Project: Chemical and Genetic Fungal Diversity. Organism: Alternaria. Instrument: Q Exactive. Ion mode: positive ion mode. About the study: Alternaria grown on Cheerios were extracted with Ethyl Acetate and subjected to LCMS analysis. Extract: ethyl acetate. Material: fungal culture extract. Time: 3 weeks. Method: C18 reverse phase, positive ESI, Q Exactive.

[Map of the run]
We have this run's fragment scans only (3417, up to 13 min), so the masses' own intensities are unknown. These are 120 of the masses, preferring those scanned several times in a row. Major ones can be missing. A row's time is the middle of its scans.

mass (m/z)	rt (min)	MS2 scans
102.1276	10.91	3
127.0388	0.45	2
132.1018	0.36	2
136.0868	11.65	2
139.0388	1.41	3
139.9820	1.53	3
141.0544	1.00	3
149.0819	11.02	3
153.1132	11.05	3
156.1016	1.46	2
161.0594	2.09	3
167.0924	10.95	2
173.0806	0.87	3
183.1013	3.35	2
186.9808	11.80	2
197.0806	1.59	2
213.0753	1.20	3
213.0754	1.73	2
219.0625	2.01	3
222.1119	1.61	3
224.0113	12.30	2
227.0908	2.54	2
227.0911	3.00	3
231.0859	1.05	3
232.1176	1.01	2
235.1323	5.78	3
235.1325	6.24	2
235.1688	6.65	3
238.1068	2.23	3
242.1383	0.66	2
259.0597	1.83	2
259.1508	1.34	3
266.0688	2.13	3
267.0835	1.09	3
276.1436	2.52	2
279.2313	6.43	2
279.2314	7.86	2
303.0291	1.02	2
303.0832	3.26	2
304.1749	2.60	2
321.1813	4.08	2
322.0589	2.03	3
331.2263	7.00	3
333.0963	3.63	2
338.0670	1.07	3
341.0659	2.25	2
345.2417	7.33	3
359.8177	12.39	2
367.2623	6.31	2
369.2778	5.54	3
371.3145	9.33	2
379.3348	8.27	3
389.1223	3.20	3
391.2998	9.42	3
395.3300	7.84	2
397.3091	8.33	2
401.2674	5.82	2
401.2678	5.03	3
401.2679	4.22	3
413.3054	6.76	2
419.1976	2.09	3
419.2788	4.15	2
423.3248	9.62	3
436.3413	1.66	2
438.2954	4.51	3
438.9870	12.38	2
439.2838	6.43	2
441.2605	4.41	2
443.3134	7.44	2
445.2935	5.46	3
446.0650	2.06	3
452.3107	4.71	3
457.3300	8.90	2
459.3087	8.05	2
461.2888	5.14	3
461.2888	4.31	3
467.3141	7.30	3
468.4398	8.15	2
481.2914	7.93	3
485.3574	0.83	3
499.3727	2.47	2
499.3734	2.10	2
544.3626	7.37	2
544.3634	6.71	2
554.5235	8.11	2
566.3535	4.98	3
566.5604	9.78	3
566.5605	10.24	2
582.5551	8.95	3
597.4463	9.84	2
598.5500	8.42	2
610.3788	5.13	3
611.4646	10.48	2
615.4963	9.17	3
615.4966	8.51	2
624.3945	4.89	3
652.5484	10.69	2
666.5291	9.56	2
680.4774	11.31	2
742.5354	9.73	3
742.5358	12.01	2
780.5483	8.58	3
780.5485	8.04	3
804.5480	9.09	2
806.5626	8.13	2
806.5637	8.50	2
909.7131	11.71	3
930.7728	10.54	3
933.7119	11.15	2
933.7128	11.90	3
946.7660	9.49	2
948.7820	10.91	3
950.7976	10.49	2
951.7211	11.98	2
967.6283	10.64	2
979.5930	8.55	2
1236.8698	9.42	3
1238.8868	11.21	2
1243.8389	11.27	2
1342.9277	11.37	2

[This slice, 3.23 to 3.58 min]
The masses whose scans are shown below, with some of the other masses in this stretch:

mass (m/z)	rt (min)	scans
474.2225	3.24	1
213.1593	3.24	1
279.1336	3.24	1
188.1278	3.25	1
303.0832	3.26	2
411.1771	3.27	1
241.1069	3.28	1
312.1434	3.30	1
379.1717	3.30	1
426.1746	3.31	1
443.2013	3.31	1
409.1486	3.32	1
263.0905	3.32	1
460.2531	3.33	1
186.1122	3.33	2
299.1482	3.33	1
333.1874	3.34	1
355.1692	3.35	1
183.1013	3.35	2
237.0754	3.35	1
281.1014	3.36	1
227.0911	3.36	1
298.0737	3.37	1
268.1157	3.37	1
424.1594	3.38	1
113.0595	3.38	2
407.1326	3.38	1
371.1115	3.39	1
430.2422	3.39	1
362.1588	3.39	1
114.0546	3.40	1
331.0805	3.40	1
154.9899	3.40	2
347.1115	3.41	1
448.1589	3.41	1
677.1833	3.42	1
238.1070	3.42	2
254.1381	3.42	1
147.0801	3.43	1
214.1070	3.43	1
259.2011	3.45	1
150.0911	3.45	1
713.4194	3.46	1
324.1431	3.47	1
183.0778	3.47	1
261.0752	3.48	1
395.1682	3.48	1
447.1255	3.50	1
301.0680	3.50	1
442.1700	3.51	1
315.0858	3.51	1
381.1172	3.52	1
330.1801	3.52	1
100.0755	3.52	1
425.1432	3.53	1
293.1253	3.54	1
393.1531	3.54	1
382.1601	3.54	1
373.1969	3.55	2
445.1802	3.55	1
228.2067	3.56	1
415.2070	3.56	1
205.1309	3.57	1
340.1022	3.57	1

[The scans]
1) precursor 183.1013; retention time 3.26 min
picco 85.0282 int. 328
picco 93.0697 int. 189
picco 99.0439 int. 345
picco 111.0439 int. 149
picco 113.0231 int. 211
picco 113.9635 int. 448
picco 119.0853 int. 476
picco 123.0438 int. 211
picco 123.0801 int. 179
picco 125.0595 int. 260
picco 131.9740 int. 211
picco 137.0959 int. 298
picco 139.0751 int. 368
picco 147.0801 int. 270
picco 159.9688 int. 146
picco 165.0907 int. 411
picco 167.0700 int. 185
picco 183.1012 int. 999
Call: C10H15O3+; most likely C10H14O3 as [M+H]+. No structure assigned. Estimated probability 0.94.
Peaks: 85.0282 C4H5O2+ loss of C6H10O; 93.0697 C7H9+ loss of C3H6O3; 99.0439 C5H7O2+ loss of C5H8O; 111.0439 C6H7O2+ loss of C4H8O; 113.0231 C5H5O3+ loss of C5H10; 119.0853 C9H11+ loss of CH2O2 + H2O; 123.0438 C7H7O2+ loss of C3H8O; 123.0801 C8H11O+ loss of C2H4O2; 125.0595 C7H9O2+ loss of C3H6O; 137.0959 C9H13O+ loss of CH2O2; 139.0751 C8H11O2+ loss of C2H4O; 147.0801 C10H11O+ loss of 2 H2O; 165.0907 C10H13O2+ loss of H2O; 167.0700 C9H11O3+ loss of CH4; 183.1012 C10H15O3+ precursor

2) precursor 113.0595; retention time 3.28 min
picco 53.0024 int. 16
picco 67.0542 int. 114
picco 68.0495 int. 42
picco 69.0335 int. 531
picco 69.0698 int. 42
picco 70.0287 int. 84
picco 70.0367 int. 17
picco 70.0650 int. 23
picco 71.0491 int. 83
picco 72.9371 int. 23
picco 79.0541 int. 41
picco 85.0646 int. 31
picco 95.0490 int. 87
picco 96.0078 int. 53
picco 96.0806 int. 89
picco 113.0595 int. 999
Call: The ion is C6H9O2+. Estimated probability 1.00.
Chance of each structure for C6H10O3 [M+H-H2O]+: (Hydroxyethyl)methacrylate, C=C(C)C(=O)OCCO (0.14); something else (0.86)
Peaks: 67.0542 C5H7+ loss of CH2O2; 69.0335 C4H5O+ loss of C2H4O; 69.0698 C5H9+ loss of CO2; 71.0491 C4H7O+ loss of C2H2O; 85.0646 C5H9O+ loss of CO; 95.0490 C6H7O+ loss of H2O; 113.0595 C6H9O2+ precursor

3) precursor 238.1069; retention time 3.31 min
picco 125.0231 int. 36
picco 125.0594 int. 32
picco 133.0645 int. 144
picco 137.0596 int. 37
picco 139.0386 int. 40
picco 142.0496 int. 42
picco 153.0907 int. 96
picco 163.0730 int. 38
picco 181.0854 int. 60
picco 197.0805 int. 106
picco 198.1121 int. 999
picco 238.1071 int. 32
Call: The ion is C12H16NO4+. Estimated probability 1.00. Likely class: Carboxylic acids and derivatives.
Peaks: 133.0645 C9H9O+ loss of C3H7NO3; 142.0496 C6H8NO3+ loss of C6H8O; 153.0907 C9H13O2+ loss of C3H3NO2; 181.0854 C10H13O3+ loss of C2H3NO; 197.0805 C10H13O4+ loss of C2H3N; 238.1071 C12H16NO4+ precursor

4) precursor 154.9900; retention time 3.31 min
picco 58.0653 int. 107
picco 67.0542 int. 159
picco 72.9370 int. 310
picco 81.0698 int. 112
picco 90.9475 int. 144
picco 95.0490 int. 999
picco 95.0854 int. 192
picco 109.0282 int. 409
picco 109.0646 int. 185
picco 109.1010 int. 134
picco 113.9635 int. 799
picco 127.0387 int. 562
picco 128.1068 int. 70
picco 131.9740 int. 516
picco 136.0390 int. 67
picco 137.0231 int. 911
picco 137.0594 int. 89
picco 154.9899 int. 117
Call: Probably not a sample metabolite as such: iron adduct ion, FeC4H7N2O+. A better scan would help confirm this. Estimated probability 0.91.

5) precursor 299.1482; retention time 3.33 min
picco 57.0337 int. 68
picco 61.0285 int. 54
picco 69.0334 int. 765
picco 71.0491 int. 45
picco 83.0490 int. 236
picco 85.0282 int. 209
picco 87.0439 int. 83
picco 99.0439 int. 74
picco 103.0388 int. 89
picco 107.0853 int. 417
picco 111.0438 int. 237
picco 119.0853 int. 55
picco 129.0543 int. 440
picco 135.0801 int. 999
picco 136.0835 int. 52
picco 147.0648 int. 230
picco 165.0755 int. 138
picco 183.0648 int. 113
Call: C15H23O6+; most likely C15H22O6 as [M+H]+. No structure assigned. Estimated probability 0.98.
Chance of each structure for C15H22O6 [M+H]+: Cc1ccc(C2OCC(O)C(C(O)C(O)CO)O2)cc1C (0.14); Cc1ccc(C2OC(CO)C(O)C(C(O)CO)O2)cc1C (0.11); Cc1ccc(C2OCC(O)C(C(O)C(O)CO)O2)c(C)c1 (0.05); something else (0.70)
Peaks: 57.0337 C3H5O+; 61.0285 C2H5O2+; 69.0334 C4H5O+; 71.0491 C4H7O+; 83.0490 C5H7O+; 85.0282 C4H5O2+; 87.0439 C4H7O2+; 99.0439 C5H7O2+; 103.0388 C4H7O3+ loss of C11H16O3; 107.0853 C8H11+ loss of C7H12O6; 111.0438 C6H7O2+ loss of C9H16O4; 119.0853 C9H11+ loss of C6H12O6; 129.0543 C6H9O3+ loss of C9H14O3; 135.0801 C9H11O+ loss of C6H12O5; 147.0648 C6H11O4+ loss of C9H12O2; 165.0755 C6H13O5+ loss of C9H10O; 183.0648 C9H11O4+ loss of C6H12O2

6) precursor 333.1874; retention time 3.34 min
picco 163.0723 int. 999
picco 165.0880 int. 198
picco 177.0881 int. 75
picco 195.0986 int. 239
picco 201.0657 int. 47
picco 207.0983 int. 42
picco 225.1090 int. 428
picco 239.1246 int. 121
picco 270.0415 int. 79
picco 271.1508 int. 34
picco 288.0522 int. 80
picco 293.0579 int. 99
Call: C12H25N6O5+; most likely C12H24N6O5 as [M+H]+. No structure assigned. Estimated probability 0.96.
Chance of each structure for C12H24N6O5 [M+H]+: COCN(COC)c1nc(NCO)nc(N(COC)COC)n1 (0.47); COCNc1nc(N(CO)COC)nc(N(COC)COC)n1 (0.30); something else (0.23)
Peaks: 163.0723 C6H7N6+; 165.0880 C6H9N6+; 177.0881 C7H9N6+; 239.1246 C9H15N6O2+

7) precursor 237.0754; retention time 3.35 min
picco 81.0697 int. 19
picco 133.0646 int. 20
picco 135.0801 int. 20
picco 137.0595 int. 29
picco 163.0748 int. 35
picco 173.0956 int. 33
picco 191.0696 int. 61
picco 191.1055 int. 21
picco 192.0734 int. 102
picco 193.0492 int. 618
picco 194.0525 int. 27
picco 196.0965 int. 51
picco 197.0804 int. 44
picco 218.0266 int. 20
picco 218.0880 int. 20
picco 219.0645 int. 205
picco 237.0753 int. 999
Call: C12H13O5+; most likely C12H12O5 as [M+H]+. No structure assigned. Estimated probability 0.83.
Peaks: 137.0595 C8H9O2+ loss of C4H4O3; 163.0748 C10H11O2+ loss of C2H2O3; 191.0696 C11H11O3+ loss of CH2O2; 193.0492 C10H9O4+ loss of C2H4O; 219.0645 C12H11O4+ loss of H2O; 237.0753 C12H13O5+ precursor

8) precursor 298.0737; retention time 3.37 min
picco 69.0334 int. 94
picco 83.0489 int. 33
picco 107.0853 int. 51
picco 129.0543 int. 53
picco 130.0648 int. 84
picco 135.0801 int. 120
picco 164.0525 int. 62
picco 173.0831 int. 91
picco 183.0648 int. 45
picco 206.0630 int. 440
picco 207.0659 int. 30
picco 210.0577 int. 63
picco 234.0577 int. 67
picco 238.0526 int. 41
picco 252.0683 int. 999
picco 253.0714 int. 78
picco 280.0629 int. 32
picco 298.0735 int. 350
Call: C13H16NO5S+; most likely C13H15NO5S as [M+H]+. No structure assigned. Estimated probability 0.89.
Peaks: 69.0334 C4H5O+; 107.0853 C8H11+ loss of C5H5NO5S; 129.0543 C6H9O3+ loss of C7H7NO2S; 130.0648 C9H8N+ loss of C4H8O5S; 135.0801 C9H11O+ loss of C4H5NO4S; 164.0525 C9H10NS+ loss of C4H6O5; 183.0648 C9H11O4+ loss of C4H5NOS; 206.0630 C11H12NOS+ loss of C2H4O4; 210.0577 C10H12NO2S+ loss of C3H4O3; 234.0577 C12H12NO2S+ loss of CH2O2 + H2O; 238.0526 C11H12NO3S+ loss of C2H4O2; 252.0683 C12H14NO3S+ loss of CH2O2; 298.0735 C13H16NO5S+ precursor

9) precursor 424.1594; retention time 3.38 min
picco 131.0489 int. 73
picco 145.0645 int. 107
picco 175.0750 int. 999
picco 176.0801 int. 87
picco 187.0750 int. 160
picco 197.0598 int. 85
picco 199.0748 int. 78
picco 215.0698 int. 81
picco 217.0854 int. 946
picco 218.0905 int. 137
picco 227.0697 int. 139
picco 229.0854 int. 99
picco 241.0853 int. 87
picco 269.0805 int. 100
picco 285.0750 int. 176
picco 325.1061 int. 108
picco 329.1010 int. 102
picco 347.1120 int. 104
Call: C20H26NO9+; most likely C20H22O9 as [M+NH4]+. No structure assigned. Estimated probability 0.95.
Peaks: 131.0489 C9H7O+; 145.0645 C10H9O+; 175.0750 C11H11O2+; 187.0750 C12H11O2+; 197.0598 C13H9O2+; 199.0748 C13H11O2+; 215.0698 C13H11O3+; 217.0854 C13H13O3+; 227.0697 C14H11O3+ loss of C6H15NO6; 229.0854 C14H13O3+ loss of C6H13NO6; 241.0853 C15H13O3+ loss of C5H13NO6; 325.1061 C19H17O5+; 329.1010 C18H17O6+; 347.1120 C18H19O7+ loss of C2H7NO2

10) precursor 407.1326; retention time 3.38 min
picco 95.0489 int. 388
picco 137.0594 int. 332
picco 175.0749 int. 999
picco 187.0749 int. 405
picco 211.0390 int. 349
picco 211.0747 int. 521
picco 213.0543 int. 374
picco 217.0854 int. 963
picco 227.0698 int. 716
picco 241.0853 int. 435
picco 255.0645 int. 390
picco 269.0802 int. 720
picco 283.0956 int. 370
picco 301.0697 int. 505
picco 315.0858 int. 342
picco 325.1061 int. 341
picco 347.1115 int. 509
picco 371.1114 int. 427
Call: Appears at about the same time as scan 9, and together they fit one molecule, C20H22O9, as [M+NH4]+ there and [M+H]+ here. The ion is then C20H23O9+.
Peaks: 95.0489 C6H7O+; 137.0594 C8H9O2+; 175.0749 C11H11O2+; 187.0749 C12H11O2+; 211.0390 C13H7O3+ loss of C7H16O6; 211.0747 C14H11O2+ loss of C6H12O7; 213.0543 C13H9O3+ loss of C7H14O6; 217.0854 C13H13O3+ loss of C7H10O6; 227.0698 C14H11O3+ loss of C6H12O6; 241.0853 C15H13O3+ loss of C5H10O6; 255.0645 C15H11O4+ loss of C5H12O5; 269.0802 C16H13O4+ loss of C4H10O5; 283.0956 C17H15O4+ loss of C3H8O5; 301.0697 C16H13O6+ loss of C4H10O3; 315.0858 C17H15O6+ loss of C3H8O3; 325.1061 C19H17O5+; 347.1115 C18H19O7+ loss of C2H4O2; 371.1114 C20H19O7+ loss of 2 H2O

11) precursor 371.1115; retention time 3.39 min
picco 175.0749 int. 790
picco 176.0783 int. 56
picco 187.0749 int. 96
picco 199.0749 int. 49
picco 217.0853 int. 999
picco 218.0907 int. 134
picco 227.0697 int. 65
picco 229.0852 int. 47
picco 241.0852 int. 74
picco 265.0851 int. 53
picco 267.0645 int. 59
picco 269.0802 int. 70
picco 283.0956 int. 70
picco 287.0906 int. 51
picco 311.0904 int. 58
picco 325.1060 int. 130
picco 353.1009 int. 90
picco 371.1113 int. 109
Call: Appears at about the same time as scan 9, and together they fit one molecule, C20H22O9, as [M+NH4]+ there and [M+H-2H2O]+ here. That would make the ion C20H19O7+.
Peaks: 175.0749 C11H11O2+ loss of C9H8O5; 187.0749 C12H11O2+ loss of C8H8O5; 199.0749 C13H11O2+ loss of C7H8O5; 217.0853 C13H13O3+ loss of C7H6O4; 227.0697 C14H11O3+ loss of C6H8O4; 229.0852 C14H13O3+ loss of C6H6O4; 241.0852 C15H13O3+ loss of C5H6O4; 265.0851 C17H13O3+ loss of C3H6O4; 267.0645 C16H11O4+ loss of C4H8O3; 269.0802 C16H13O4+ loss of C4H6O3; 283.0956 C17H15O4+ loss of C3H4O3; 287.0906 C16H15O5+ loss of C4H4O2; 311.0904 C18H15O5+ loss of C2H4O2; 325.1060 C19H17O5+ loss of CH2O2; 353.1009 C20H17O6+ loss of H2O; 371.1113 C20H19O7+ precursor

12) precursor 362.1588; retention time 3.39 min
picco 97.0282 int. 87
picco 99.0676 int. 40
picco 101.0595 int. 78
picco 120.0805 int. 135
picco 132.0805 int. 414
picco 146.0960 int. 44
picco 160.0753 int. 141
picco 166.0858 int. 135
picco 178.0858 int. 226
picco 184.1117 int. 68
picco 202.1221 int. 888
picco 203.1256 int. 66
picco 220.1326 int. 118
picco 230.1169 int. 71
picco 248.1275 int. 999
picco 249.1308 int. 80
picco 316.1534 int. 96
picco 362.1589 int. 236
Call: C19H24NO6+; most likely C19H23NO6 as [M+H]+. No structure assigned. Estimated probability 0.98. Likely class: Carboxylic acids and derivatives.
Peaks: 97.0282 C5H5O2+; 101.0595 C5H9O2+; 120.0805 C8H10N+; 132.0805 C9H10N+; 146.0960 C10H12N+; 160.0753 C10H10NO+; 166.0858 C9H12NO2+ loss of C10H12O4; 178.0858 C10H12NO2+ loss of C9H12O4; 184.1117 C13H14N+ loss of C6H10O6; 202.1221 C13H16NO+ loss of C6H8O5; 220.1326 C13H18NO2+ loss of C6H6O4; 230.1169 C14H16NO2+ loss of C5H8O4; 248.1275 C14H18NO3+ loss of C5H6O3; 316.1534 C18H22NO4+ loss of CH2O2; 362.1589 C19H24NO6+ precursor

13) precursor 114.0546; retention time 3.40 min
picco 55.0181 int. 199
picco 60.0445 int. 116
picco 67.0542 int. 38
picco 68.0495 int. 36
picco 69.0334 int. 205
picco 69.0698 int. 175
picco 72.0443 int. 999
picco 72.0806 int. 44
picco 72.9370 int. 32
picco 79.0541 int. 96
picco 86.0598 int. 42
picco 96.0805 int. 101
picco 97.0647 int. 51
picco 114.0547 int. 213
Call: The ion is C5H8NO2+. Estimated probability 1.00.
Chance of each structure: N-formyl-N-methylprop-2-enamide, C=CC(=O)N(C)C=O as [M+H]+ (0.06); N-Acetyl-beta-alanine, CC(=O)NCCC(=O)O as [M+H-H2O]+ (0.05); N-ethenyl-N-formylacetamide, C=CN(C=O)C(C)=O as [M+H]+ (0.03); Glutarimide, O=C1CCCC(=O)N1 as [M+H]+ (0.03); something else (0.83)
Peaks: 55.0181 C3H3O+ loss of C2H5NO; 60.0445 C2H6NO+ loss of C3H2O; 69.0334 C4H5O+ loss of CH3NO; 72.0443 C3H6NO+ loss of C2H2O; 86.0598 C4H8NO+ loss of CO; 114.0547 C5H8NO2+ precursor

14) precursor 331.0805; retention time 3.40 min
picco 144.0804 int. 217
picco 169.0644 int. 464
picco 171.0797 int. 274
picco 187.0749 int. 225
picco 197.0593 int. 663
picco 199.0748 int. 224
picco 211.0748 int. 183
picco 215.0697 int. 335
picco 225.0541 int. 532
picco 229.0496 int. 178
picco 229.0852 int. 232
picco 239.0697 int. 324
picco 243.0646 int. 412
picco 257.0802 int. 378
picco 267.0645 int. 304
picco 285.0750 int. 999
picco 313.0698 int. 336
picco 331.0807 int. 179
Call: The ion is C17H15O7+. Estimated probability 1.00.
Peaks: 169.0644 C12H9O+ loss of C5H6O6; 171.0797 C12H11O+ loss of C5H4O6; 187.0749 C12H11O2+ loss of C5H4O5; 197.0593 C13H9O2+ loss of C4H6O5; 199.0748 C13H11O2+ loss of C4H4O5; 211.0748 C14H11O2+ loss of C3H4O5; 215.0697 C13H11O3+ loss of C4H4O4; 225.0541 C14H9O3+ loss of C3H6O4; 229.0496 C13H9O4+ loss of C4H6O3; 229.0852 C14H13O3+ loss of C3H2O4; 239.0697 C15H11O3+ loss of C2H4O4; 243.0646 C14H11O4+ loss of C3H4O3; 257.0802 C15H13O4+ loss of C2H2O3; 267.0645 C16H11O4+ loss of CH2O2 + H2O; 285.0750 C16H13O5+ loss of CH2O2; 313.0698 C17H13O6+ loss of H2O; 331.0807 C17H15O7+ precursor

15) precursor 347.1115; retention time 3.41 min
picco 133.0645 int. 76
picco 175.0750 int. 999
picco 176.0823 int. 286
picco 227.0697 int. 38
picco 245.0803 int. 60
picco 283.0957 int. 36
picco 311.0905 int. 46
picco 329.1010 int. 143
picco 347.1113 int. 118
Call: The ion is C18H19O7+. Estimated probability 0.96.
Peaks: 133.0645 C9H9O+; 175.0750 C11H11O2+ loss of C7H8O5; 176.0823 C11H12O2+•; 245.0803 C14H13O4+ loss of C4H6O3; 311.0905 C18H15O5+ loss of 2 H2O; 329.1010 C18H17O6+ loss of H2O; 347.1113 C18H19O7+ precursor

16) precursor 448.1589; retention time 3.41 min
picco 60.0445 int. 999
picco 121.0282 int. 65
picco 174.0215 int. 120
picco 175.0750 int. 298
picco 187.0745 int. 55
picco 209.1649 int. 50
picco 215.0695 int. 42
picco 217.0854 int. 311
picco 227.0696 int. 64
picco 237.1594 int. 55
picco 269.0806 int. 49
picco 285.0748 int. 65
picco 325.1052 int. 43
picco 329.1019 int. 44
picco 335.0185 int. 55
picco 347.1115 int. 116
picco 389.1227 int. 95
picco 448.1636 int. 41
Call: Best ion formula, uncertain: C22H26NO9+. Estimated probability 0.83.
Peaks: 121.0282 C7H5O2+; 175.0750 C11H11O2+; 187.0745 C12H11O2+; 215.0695 C13H11O3+; 217.0854 C13H13O3+; 227.0696 C14H11O3+; 269.0806 C16H13O4+ loss of C6H13NO5; 285.0748 C16H13O5+ loss of C6H13NO4; 329.1019 C18H17O6+ loss of C4H9NO3; 347.1115 C18H19O7+ loss of C4H7NO2; 389.1227 C20H21O8+ loss of C2H5NO; 448.1636 C22H26NO9+ precursor

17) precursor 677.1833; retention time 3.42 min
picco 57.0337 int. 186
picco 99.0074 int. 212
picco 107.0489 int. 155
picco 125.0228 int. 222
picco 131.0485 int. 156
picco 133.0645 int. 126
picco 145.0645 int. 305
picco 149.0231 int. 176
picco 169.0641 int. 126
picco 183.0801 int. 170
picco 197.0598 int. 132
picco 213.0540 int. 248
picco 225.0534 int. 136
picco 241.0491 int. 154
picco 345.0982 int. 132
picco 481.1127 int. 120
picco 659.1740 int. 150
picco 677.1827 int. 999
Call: Mass differences fit H2O to 659.1740. Ranked ion formulas (unconfirmed): C35H33O14+, score 0.62; C33H34NaO14+, score 0.17. The first would be C35H32O14 as [M+H]+. If C35H33O14+: peaks explained: 659.1740 C35H31O13+, 481.1127 C25H21O10+, 241.0491 C14H9O4+, 225.0534 C14H9O3+, 213.0540 C13H9O3+, 197.0598 C13H9O2+, 183.0801 C13H11O+, 169.0641 C12H9O+, 149.0231 C8H5O3+, 145.0645 C10H9O+, 133.0645 C9H9O+, 131.0485 C9H7O+, 125.0228 C6H5O3+, 107.0489 C7H7O+, 99.0074 C4H3O3+, 57.0337 C3H5O+. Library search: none.

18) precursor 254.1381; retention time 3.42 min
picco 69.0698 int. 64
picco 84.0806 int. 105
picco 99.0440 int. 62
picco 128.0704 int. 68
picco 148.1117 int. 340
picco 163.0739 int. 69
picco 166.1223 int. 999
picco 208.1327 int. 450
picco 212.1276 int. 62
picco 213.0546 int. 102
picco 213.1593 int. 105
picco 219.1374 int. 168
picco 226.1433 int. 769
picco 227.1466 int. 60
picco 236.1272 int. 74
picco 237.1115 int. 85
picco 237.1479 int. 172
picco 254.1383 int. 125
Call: The ion is C13H20NO4+. Estimated probability 0.99.
Peaks: 69.0698 C5H9+ loss of C8H11NO4; 84.0806 C5H10N+ loss of C8H10O4; 99.0440 C5H7O2+ loss of C8H13NO2; 128.0704 C6H10NO2+ loss of C7H10O2; 148.1117 C10H14N+ loss of C3H6O4; 166.1223 C10H16NO+ loss of C3H4O3; 208.1327 C12H18NO2+ loss of CH2O2; 212.1276 C11H18NO3+ loss of C2H2O; 226.1433 C12H20NO3+ loss of CO; 236.1272 C13H18NO3+ loss of H2O; 237.1115 C13H17O4+ loss of NH3; 254.1383 C13H20NO4+ precursor

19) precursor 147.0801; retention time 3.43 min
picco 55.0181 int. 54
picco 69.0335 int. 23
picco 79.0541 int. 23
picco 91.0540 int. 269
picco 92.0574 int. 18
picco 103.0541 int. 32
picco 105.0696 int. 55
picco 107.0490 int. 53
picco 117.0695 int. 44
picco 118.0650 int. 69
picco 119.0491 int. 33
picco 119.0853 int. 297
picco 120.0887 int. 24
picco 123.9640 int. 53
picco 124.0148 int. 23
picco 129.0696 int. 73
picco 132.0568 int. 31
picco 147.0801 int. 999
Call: Elutes with scan 1, and together they fit one molecule, C10H14O3, as [M+H]+ there and [M+H-2H2O]+ here. So this ion is probably C10H11O+.
Peaks: 55.0181 C3H3O+ loss of C7H8; 69.0335 C4H5O+ loss of C6H6; 79.0541 C6H7+ loss of C4H4O; 91.0540 C7H7+ loss of C3H4O; 103.0541 C8H7+ loss of C2H4O; 105.0696 C8H9+ loss of C2H2O; 107.0490 C7H7O+ loss of C3H4; 117.0695 C9H9+ loss of CH2O; 119.0491 C8H7O+ loss of C2H4; 119.0853 C9H11+ loss of CO; 129.0696 C10H9+ loss of H2O; 132.0568 C9H8O+•; 147.0801 C10H11O+ precursor

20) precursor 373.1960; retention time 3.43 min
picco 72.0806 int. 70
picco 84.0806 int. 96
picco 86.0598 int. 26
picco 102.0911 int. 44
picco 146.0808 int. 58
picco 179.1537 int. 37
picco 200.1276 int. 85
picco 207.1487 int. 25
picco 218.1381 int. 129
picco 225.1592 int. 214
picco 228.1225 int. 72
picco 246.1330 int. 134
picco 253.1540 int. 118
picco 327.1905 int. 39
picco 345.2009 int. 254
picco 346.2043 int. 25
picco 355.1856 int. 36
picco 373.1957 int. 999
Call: C17H29N2O7+; most likely C17H28N2O7 as [M+H]+. No structure assigned. Estimated probability 0.84.
Peaks: 72.0806 C4H10N+; 84.0806 C5H10N+; 86.0598 C4H8NO+; 102.0911 C5H12NO+; 146.0808 C6H12NO3+; 179.1537 C11H19N2+ loss of C6H10O7; 200.1276 C10H18NO3+ loss of C7H11NO4; 207.1487 C12H19N2O+ loss of C5H10O6; 218.1381 C10H20NO4+ loss of C7H9NO3; 225.1592 C12H21N2O2+ loss of C5H8O5; 228.1225 C11H18NO4+ loss of C6H11NO3; 246.1330 C11H20NO5+ loss of C6H9NO2; 253.1540 C13H21N2O3+ loss of C4H8O4; 327.1905 C16H27N2O5+ loss of CH2O2; 345.2009 C16H29N2O6+ loss of CO; 355.1856 C17H27N2O6+ loss of H2O; 373.1957 C17H29N2O7+ precursor

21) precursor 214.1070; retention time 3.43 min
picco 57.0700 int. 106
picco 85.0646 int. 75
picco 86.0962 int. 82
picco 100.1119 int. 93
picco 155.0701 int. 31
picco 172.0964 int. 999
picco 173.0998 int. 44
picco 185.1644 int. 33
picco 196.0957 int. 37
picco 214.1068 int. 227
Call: The ion is C10H16NO4+. Estimated probability 1.00.
Peaks: 57.0700 C4H9+ loss of C6H7NO4; 85.0646 C5H9O+ loss of C5H7NO3; 86.0962 C5H12N+ loss of C5H4O4; 100.1119 C6H14N+ loss of C4H2O4; 172.0964 C8H14NO3+ loss of C2H2O; 214.1068 C10H16NO4+ precursor

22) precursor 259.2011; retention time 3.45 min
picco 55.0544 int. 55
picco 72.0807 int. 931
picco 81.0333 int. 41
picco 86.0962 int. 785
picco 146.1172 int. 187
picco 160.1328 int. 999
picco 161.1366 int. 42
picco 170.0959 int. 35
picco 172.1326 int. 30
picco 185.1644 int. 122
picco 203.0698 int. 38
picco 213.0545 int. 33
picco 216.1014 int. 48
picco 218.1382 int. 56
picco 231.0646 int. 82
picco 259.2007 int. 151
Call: C13H27N2O3+; most likely C13H26N2O3 as [M+H]+. No structure assigned. Estimated probability 0.98. Likely class: Carboxylic acids and derivatives.
Chance of each structure for C13H26N2O3 [M+H]+: CCOC(=O)C(NC(=O)C(N)C(C)C)C(C)CC (in silico) (0.13); something else (0.87)
Peaks: 55.0544 C4H7+; 72.0807 C4H10N+ loss of C9H17NO3; 81.0333 C5H5O+; 86.0962 C5H12N+ loss of C8H15NO3; 146.1172 C7H16NO2+ loss of C6H11NO; 160.1328 C8H18NO2+ loss of C5H9NO; 185.1644 C10H21N2O+ loss of C3H6O2; 259.2007 C13H27N2O3+ precursor

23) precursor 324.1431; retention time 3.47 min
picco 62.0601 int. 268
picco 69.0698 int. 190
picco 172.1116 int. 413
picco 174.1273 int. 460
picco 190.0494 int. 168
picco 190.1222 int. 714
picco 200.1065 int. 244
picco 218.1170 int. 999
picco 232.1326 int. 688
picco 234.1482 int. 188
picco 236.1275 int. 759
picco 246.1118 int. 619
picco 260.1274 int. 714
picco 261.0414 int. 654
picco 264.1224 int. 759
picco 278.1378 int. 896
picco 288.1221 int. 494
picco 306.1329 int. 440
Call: C16H22NO6+; most likely C16H21NO6 as [M+H]+. No structure assigned. Estimated probability 0.89.
Peaks: 62.0601 C2H8NO+; 69.0698 C5H9+; 172.1116 C12H14N+ loss of C4H8O6; 174.1273 C12H16N+ loss of C4H6O6; 190.0494 C10H8NO3+ loss of C6H14O3; 190.1222 C12H16NO+ loss of C4H6O5; 200.1065 C13H14NO+ loss of C3H8O5; 218.1170 C13H16NO2+ loss of C3H6O4; 232.1326 C14H18NO2+ loss of C2H4O4; 234.1482 C14H20NO2+ loss of C2H2O4; 236.1275 C13H18NO3+ loss of C3H4O3; 246.1118 C14H16NO3+ loss of C2H6O3; 260.1274 C15H18NO3+ loss of CH2O2 + H2O; 264.1224 C14H18NO4+ loss of C2H4O2; 278.1378 C15H20NO4+ loss of CH2O2; 288.1221 C16H18NO4+ loss of 2 H2O; 306.1329 C16H20NO5+ loss of H2O

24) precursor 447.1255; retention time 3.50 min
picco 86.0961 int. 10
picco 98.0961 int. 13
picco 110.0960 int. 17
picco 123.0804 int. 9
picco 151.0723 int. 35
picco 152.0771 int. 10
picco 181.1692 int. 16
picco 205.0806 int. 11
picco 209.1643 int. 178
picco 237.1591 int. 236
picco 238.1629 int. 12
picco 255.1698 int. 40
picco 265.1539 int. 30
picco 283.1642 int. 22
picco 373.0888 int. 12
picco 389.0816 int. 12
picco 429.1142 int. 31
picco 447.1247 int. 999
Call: Mass differences fit H2O to 429.1142. Fragments with one fitting formula: 110.0960 C7H12N+, 98.0961 C6H12N+. Formula: undetermined. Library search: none.

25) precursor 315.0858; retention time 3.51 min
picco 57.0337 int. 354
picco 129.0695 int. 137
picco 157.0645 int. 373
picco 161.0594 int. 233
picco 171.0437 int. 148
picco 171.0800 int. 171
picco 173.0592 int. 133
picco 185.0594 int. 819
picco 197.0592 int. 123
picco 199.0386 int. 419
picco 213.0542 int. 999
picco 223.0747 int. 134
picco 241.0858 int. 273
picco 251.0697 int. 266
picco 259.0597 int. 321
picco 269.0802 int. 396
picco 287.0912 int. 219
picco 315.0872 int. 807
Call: The ion is C17H15O6+. Estimated probability 1.00.
Peaks: 57.0337 C3H5O+; 129.0695 C10H9+ loss of C7H6O6; 157.0645 C11H9O+ loss of C6H6O5; 161.0594 C10H9O2+ loss of C7H6O4; 171.0437 C11H7O2+ loss of C6H8O4; 171.0800 C12H11O+ loss of C5H4O5; 173.0592 C11H9O2+ loss of C6H6O4; 185.0594 C12H9O2+ loss of C5H6O4; 197.0592 C13H9O2+ loss of C4H6O4; 199.0386 C12H7O3+ loss of C5H8O3; 213.0542 C13H9O3+ loss of C4H6O3; 223.0747 C15H11O2+ loss of C2H4O4; 241.0858 C15H13O3+ loss of C2H2O3; 251.0697 C16H11O3+ loss of CH2O2 + H2O; 259.0597 C14H11O5+ loss of C3H4O; 269.0802 C16H13O4+ loss of CH2O2; 287.0912 C16H15O5+ loss of CO; 315.0872 C17H15O6+ precursor

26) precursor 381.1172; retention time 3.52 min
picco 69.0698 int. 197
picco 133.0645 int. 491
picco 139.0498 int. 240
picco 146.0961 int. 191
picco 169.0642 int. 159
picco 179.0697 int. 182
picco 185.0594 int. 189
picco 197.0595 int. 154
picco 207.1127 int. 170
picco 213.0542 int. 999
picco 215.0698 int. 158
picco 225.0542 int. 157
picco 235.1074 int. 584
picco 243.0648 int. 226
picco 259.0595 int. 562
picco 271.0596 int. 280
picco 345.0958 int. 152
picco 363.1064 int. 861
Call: Best ion formula, uncertain: C18H21O9+. Estimated probability 0.83.
Peaks: 69.0698 C5H9+; 133.0645 C9H9O+; 169.0642 C12H9O+; 179.0697 C10H11O3+; 185.0594 C12H9O2+ loss of C6H12O7; 197.0595 C13H9O2+ loss of C5H12O7; 213.0542 C13H9O3+ loss of C5H12O6; 215.0698 C13H11O3+ loss of C5H10O6; 243.0648 C14H11O4+ loss of C4H10O5; 259.0595 C14H11O5+ loss of C4H10O4; 271.0596 C15H11O5+; 345.0958 C18H17O7+ loss of 2 H2O; 363.1064 C18H19O8+ loss of H2O

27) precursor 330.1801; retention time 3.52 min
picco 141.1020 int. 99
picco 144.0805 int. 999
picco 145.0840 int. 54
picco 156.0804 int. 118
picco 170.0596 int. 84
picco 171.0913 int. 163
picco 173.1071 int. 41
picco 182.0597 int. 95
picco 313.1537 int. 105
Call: C18H24N3O3+; most likely C18H23N3O3 as [M+H]+. No structure assigned. Estimated probability 1.00. Likely class: Carboxylic acids and derivatives.
Chance of each structure for C18H23N3O3 [M+H]+: CC(C)CC(NC(=O)C1Cc2c([nH]c3ccccc23)CN1)C(=O)O (in silico) (0.10); CCC(C)C(NC(=O)C1Cc2c([nH]c3ccccc23)CN1)C(=O)O (in silico) (0.03); something else (0.87)
Peaks: 141.1020 C7H13N2O+ loss of C11H11NO2; 144.0805 C10H10N+ loss of C8H14N2O3; 156.0804 C11H10N+ loss of C7H14N2O3; 170.0596 C11H8NO+ loss of C7H16N2O2; 171.0913 C11H11N2+ loss of C7H13NO3; 173.1071 C11H13N2+ loss of C7H11NO3; 182.0597 C12H8NO+ loss of C6H16N2O2; 313.1537 C18H21N2O3+ loss of NH3

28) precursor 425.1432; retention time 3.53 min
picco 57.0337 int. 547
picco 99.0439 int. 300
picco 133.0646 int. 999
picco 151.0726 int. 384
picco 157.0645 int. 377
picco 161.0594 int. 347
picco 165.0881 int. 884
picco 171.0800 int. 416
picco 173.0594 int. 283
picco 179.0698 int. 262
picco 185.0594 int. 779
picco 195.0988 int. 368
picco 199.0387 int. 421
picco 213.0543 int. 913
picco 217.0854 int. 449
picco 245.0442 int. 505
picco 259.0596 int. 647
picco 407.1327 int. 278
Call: C20H25O10+; most likely C20H24O10 as [M+H]+. No structure assigned. Estimated probability 0.94.
Peaks: 57.0337 C3H5O+; 99.0439 C5H7O2+; 133.0646 C9H9O+; 157.0645 C11H9O+; 161.0594 C10H9O2+; 171.0800 C12H11O+; 173.0594 C11H9O2+; 179.0698 C10H11O3+; 185.0594 C12H9O2+; 199.0387 C12H7O3+; 213.0543 C13H9O3+; 217.0854 C13H13O3+; 245.0442 C13H9O5+ loss of C7H16O5; 259.0596 C14H11O5+ loss of C6H14O5; 407.1327 C20H23O9+ loss of H2O

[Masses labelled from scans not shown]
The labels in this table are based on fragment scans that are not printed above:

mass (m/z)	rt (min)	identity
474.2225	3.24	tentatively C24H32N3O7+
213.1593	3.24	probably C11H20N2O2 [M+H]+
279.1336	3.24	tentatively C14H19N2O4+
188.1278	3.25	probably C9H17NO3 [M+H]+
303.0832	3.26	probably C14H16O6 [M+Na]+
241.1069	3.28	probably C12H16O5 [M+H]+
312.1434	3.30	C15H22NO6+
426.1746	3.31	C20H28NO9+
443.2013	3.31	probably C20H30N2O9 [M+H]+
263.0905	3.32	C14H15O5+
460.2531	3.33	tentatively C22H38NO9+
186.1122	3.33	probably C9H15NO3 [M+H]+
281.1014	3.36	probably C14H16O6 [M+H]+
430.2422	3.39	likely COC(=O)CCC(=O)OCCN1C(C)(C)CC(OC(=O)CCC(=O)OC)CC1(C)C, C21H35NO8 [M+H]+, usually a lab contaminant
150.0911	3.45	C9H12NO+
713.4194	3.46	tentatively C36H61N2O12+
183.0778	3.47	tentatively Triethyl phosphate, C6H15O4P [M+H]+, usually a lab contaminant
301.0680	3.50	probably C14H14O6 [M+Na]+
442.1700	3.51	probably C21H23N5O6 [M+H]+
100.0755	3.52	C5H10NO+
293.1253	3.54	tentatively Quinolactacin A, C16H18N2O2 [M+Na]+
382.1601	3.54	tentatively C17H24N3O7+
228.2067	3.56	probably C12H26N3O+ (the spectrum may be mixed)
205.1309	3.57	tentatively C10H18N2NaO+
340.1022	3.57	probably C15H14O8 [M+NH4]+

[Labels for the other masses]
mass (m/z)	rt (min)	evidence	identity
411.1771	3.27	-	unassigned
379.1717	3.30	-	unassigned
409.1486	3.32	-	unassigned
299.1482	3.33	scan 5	probably C15H22O6 [M+H]+
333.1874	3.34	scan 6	probably C12H24N6O5 [M+H]+
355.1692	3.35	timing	probably [M+Na]+ of the molecule that gives 333.1874 (C12H24N6O5)
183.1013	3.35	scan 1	probably C10H14O3 [M+H]+
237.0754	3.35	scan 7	probably C12H12O5 [M+H]+
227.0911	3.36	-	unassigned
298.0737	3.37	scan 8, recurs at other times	probably C13H15NO5S [M+H]+ (perhaps background, or a peak's tail)
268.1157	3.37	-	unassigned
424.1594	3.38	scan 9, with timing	probably [M+NH4]+ of the molecule that gives 407.1326 (C20H22O9)
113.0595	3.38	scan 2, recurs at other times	C6H9O2+ (perhaps background, or a peak's tail)
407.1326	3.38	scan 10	probably C20H22O9 [M+H]+
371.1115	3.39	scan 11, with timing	probably [M+H-2H2O]+ of the molecule that gives 407.1326 (C20H22O9)
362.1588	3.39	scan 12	probably C19H23NO6 [M+H]+
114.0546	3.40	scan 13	C5H8NO2+
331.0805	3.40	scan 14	C17H15O7+
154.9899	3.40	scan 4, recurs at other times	probably an iron adduct ion (perhaps background, or a peak's tail)
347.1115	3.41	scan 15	C18H19O7+
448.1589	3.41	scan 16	tentatively C22H26NO9+
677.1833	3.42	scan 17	unassigned
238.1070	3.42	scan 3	C12H16NO4+
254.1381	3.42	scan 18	C13H20NO4+
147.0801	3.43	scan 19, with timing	probably [M+H-2H2O]+ of the molecule that gives 183.1013 (C10H14O3)
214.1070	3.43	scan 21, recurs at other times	C10H16NO4+ (perhaps background, or a peak's tail)
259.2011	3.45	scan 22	probably C13H26N2O3 [M+H]+
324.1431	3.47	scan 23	probably C16H21NO6 [M+H]+
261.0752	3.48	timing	probably [M+H-H2O]+ of the molecule that gives 301.0680 (C14H14O6)
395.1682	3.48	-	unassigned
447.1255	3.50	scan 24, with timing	probably [M+Na]+ of the molecule that gives 425.1432 (C20H24O10)
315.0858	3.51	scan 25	C17H15O6+
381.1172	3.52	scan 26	tentatively C18H21O9+
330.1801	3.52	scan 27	probably C18H23N3O3 [M+H]+
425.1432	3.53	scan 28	probably C20H24O10 [M+H]+
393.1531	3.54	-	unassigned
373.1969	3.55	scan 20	probably C17H28N2O7 [M+H]+
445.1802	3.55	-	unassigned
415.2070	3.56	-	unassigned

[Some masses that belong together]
- At 3.34 min, 2 masses probably come from one molecule, C12H24N6O5: 333.1874 [M+H]+ and 355.1692 [M+Na]+.
- At 3.35 min, 2 masses probably come from one molecule, C10H14O3: 183.1013 [M+H]+ and 147.0801 [M+H-2H2O]+.
- At 3.38 min, 3 masses probably come from one molecule, C20H22O9: 407.1326 [M+H]+, 424.1594 [M+NH4]+ and 371.1115 [M+H-2H2O]+.
- At 3.50 min, 2 masses probably come from one molecule, C14H14O6: 301.0680 [M+Na]+ and 261.0752 [M+H-H2O]+.
- At 3.53 min, 2 masses probably come from one molecule, C20H24O10: 425.1432 [M+H]+ and 447.1255 [M+Na]+.